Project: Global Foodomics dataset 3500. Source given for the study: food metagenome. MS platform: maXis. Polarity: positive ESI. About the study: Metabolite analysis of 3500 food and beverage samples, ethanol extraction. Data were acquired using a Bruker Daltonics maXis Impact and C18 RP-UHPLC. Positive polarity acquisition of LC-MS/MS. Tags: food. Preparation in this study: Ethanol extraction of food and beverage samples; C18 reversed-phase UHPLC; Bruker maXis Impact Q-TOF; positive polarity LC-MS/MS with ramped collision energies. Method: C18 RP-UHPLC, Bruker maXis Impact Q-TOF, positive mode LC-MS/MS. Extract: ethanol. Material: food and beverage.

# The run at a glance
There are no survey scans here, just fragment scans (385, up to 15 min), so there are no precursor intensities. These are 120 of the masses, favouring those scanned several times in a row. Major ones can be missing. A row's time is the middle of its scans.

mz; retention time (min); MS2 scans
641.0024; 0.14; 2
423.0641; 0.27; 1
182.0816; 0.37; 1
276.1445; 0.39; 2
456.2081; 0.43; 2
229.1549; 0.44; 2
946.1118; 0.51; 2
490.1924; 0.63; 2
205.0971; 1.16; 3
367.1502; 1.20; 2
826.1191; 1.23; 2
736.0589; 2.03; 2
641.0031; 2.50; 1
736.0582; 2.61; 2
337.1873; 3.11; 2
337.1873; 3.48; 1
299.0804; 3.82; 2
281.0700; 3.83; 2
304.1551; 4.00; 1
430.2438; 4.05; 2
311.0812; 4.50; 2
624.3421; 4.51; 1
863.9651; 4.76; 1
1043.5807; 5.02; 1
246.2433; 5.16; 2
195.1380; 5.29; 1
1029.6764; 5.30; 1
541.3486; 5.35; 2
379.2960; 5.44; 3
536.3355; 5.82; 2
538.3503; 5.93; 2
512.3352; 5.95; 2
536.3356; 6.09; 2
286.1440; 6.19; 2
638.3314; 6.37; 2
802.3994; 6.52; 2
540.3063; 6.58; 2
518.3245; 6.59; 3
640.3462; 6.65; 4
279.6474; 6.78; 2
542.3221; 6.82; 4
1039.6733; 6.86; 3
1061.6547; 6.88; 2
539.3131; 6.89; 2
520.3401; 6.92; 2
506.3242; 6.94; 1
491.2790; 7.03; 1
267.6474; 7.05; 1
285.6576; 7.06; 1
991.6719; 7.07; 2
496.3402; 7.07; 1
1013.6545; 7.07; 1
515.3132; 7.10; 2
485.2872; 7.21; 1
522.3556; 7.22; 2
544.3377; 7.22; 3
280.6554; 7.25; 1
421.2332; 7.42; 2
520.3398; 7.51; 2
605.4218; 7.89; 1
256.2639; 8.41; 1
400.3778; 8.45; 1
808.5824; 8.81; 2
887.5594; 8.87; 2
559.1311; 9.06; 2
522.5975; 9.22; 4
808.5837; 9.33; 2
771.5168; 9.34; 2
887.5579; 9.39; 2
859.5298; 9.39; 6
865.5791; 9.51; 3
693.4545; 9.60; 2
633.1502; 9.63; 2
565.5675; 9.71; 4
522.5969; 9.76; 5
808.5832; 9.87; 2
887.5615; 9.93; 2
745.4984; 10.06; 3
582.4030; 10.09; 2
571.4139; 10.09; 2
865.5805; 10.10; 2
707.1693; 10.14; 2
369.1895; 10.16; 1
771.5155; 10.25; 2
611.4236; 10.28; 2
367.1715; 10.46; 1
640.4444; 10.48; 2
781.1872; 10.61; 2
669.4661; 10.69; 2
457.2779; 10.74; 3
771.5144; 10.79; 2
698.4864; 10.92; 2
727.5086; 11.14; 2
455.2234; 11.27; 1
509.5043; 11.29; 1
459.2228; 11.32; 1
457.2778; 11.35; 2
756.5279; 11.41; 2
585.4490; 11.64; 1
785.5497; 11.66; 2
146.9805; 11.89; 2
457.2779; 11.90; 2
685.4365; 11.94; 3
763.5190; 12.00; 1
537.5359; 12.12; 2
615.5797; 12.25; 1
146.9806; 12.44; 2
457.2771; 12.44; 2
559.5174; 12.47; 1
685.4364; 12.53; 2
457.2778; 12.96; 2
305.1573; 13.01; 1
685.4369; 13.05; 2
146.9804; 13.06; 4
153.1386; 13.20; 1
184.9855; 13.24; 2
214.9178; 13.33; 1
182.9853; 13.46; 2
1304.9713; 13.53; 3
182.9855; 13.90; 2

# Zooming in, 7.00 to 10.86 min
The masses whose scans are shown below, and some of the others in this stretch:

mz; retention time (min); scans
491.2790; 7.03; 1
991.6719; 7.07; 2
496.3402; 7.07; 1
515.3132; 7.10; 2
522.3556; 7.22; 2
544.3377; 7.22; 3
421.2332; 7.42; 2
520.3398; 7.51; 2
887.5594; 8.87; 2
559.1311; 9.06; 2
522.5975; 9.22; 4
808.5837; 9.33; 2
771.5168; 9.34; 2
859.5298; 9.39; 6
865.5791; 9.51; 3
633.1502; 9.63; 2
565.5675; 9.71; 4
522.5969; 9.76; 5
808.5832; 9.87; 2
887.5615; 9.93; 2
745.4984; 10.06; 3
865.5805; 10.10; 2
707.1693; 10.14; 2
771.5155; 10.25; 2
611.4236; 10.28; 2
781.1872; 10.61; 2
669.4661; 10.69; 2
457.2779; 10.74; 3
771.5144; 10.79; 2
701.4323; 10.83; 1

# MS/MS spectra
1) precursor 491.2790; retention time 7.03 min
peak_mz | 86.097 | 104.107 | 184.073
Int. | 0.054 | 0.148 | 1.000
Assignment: Small ions: 104.107 C5H14NO+, 86.097 C5H12N+.

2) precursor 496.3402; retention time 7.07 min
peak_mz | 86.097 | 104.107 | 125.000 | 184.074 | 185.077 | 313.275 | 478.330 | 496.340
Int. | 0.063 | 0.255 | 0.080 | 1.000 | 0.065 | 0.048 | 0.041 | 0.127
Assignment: Level 3: LPC 16:0 | C24H50NO7P | [M+H]+.
Peaks:
  86.097 C5H12N+
  104.107 C5H14NO+
  125.000 C2H6O4P+
  184.074 C5H15NO4P+
  313.275 C19H37O3+ loss of C5H14NO4P
  478.330 C24H49NO6P+ loss of H2O
  496.340 C24H51NO7P+ precursor

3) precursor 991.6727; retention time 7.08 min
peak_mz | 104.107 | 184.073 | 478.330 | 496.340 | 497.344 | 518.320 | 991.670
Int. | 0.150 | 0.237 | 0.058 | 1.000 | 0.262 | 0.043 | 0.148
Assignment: Comes out with scan 2, and together they fit one molecule, C24H50NO7P, as [M+H]+ there and [2M+H]+ here. That would make the ion C48H101N2O14P2+.
Peaks:
  104.107 C5H14NO+
  184.073 C5H15NO4P+
  478.330 C24H49NO6P+
  496.340 C24H51NO7P+
  991.670 C48H101N2O14P2+ precursor

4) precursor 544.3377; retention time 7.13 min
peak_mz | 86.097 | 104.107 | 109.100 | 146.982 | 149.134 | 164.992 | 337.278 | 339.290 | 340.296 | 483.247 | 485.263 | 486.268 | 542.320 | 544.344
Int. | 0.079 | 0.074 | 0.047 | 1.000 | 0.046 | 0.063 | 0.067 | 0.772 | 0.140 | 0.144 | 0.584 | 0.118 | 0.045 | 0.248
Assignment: Likely formula C26H52NO7P ([M+Na]+, ion C26H52NNaO7P+). (p = 0.96). Likely class: Glycerophospholipids.
Peaks:
  86.097 C5H12N+
  104.107 C5H14NO+
  146.982 C2H5NaO4P+
  164.992 C2H7NaO5P+
  339.290 C21H39O3+
  485.263 C23H43NaO7P+ loss of C3H9N
  544.344 C26H52NNaO7P+ precursor

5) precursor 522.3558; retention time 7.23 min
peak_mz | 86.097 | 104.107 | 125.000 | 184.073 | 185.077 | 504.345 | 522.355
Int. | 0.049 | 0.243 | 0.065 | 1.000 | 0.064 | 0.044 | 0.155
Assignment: Elutes with scan 4, and together they fit one molecule, C26H52NO7P, as [M+Na]+ there and [M+H]+ here. [M+H]+ of LPC 18:1, C26H52NO7P (rule-based lipid annotation).
Peaks:
  86.097 C5H12N+
  104.107 C5H14NO+
  125.000 C2H6O4P+
  184.073 C5H15NO4P+
  504.345 C26H51NO6P+ loss of H2O
  522.355 C26H53NO7P+ precursor

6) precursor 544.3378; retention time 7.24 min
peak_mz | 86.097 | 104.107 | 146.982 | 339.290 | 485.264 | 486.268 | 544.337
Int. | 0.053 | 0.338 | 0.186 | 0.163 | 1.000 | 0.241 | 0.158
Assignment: Elutes with scan 5, and the two masses fit one molecule, C26H52NO7P, as [M+H]+ there and [M+Na]+ here. Level 3: C26H52NO7P | [M+Na]+ | LPC 18:1 or isomer. Class: lysophosphatidylcholine.
Peaks:
  86.097 C5H12N+
  104.107 C5H14NO+
  146.982 C2H5NaO4P+
  339.290 C21H39O3+
  485.264 C23H43NaO7P+ loss of C3H9N
  544.337 C26H52NNaO7P+ precursor

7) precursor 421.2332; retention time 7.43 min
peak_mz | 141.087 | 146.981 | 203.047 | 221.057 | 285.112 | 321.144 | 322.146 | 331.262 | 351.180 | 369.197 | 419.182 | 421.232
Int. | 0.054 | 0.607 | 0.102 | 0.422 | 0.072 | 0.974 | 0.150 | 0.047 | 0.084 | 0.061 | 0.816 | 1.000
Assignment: Likely formula C18H39O7P ([M+Na]+, ion C18H39NaO7P+). (p = 0.95). Likely class: Organic phosphoric acids and derivatives.
Peaks:
  146.981 C2H5NaO4P+
  321.144 C12H27NaO6P+ loss of C6H12O
  421.232 C18H39NaO7P+ precursor
Candidates for C18H39O7P [M+Na]+, with the chance of each:
  Tri(butoxyethyl)phosphate, CCCCOCCOP(=O)(OCCOCCCC)OCCOCCCC: 16%
  other: 84%

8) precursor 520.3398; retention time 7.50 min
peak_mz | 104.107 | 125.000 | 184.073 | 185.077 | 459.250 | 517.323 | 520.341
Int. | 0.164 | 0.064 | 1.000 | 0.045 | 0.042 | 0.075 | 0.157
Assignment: LPC 18:2, C26H50NO7P, [M+H]+; lysophosphatidylcholine by its class-specific fragments.
Peaks:
  104.107 C5H14NO+
  125.000 C2H6O4P+
  184.073 C5H15NO4P+
  520.341 C26H51NO7P+ precursor

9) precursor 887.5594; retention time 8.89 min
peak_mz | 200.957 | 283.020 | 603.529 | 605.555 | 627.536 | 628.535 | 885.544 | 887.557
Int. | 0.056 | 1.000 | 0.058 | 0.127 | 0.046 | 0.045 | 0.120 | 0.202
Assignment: Likely formula C45H85O13P ([M+Na]+, ion C45H85NaO13P+). (p = 0.97). Likely class: Glycerophospholipids.
Peaks:
  200.957 C4H3NaO6P+
  283.020 C6H13NaO9P+
  887.557 C45H85NaO13P+ precursor

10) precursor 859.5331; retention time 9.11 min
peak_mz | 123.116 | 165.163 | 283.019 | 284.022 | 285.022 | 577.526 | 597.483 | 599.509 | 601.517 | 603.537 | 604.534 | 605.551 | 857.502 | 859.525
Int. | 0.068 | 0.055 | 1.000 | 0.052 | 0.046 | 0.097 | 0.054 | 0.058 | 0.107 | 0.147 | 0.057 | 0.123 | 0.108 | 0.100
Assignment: Likely formula C43H81O13P ([M+Na]+, ion C43H81NaO13P+). (p = 0.91). Likely class: Glycerophospholipids.
Peaks:
  123.116 C9H15+
  165.163 C12H21+
  283.019 C6H13NaO9P+
  601.517 C37H70NaO4+
  603.537 C39H71O4+
  859.525 C43H81NaO13P+ precursor

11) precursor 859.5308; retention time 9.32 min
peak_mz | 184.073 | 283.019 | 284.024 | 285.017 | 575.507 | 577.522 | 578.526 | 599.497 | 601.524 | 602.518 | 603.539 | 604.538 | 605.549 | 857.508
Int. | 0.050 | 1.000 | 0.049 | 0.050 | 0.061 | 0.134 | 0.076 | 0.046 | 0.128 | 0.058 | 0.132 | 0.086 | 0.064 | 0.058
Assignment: Likely formula C43H81O13P ([M+Na]+, ion C43H81NaO13P+). (p = 0.94). Likely class: Glycerophospholipids.
Peaks:
  283.019 C6H13NaO9P+
  577.522 C37H69O4+

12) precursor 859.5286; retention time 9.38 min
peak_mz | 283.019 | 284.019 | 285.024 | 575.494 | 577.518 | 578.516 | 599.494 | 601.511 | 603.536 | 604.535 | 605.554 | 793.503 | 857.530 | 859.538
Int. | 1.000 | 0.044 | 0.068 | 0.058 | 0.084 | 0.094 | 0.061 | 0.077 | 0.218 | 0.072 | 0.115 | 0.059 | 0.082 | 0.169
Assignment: Likely formula C43H81O13P ([M+Na]+, ion C43H81NaO13P+). (p = 0.90). Likely class: Glycerophospholipids.
Peaks:
  283.019 C6H13NaO9P+
  603.536 C39H71O4+
  605.554 C39H73O4+
  859.538 C43H81NaO13P+ precursor

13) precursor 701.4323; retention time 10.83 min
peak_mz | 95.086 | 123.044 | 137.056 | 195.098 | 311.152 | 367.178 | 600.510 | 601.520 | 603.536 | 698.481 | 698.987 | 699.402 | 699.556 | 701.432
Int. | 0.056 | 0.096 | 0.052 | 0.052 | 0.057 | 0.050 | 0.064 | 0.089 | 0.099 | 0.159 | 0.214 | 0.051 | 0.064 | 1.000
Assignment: Small ions: 123.044 C7H7O2+, 95.086 C7H11+.

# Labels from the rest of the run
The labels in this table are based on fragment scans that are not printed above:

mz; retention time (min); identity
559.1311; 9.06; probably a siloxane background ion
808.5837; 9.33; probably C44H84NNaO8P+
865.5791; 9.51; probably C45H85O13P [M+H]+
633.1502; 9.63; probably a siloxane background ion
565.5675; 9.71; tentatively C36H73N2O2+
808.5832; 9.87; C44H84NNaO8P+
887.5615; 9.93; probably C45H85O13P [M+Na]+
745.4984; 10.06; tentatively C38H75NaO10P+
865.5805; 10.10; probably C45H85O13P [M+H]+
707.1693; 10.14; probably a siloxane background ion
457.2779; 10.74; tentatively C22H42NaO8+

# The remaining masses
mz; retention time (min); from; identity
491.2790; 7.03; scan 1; unknown
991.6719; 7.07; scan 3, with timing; probably [2M+H]+ of the molecule that gives 496.3402 (LPC 16:0)
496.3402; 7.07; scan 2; LPC 16:0, C24H50NO7P [M+H]+
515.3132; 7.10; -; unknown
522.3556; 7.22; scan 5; LPC 18:1, C26H52NO7P [M+H]+
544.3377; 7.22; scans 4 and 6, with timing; probably [M+Na]+ of the molecule that gives 522.3556 (LPC 18:1)
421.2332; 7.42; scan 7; probably C18H39O7P [M+Na]+
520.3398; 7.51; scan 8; LPC 18:2, C26H50NO7P [M+H]+
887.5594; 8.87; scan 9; probably C45H85O13P [M+Na]+
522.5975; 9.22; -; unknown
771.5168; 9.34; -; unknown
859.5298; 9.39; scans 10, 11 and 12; probably C43H81O13P [M+Na]+
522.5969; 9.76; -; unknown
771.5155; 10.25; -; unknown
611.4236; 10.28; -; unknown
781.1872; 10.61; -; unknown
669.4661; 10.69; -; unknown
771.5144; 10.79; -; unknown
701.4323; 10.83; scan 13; unknown

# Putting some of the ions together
- At 7.07 min, 2 masses probably come from one molecule, LPC 16:0 (C24H50NO7P): 496.3402 [M+H]+ and 991.6719 [2M+H]+.
- At 7.22 min, 2 masses probably come from one molecule, LPC 18:1 (C26H52NO7P): 522.3556 [M+H]+ and 544.3377 [M+Na]+.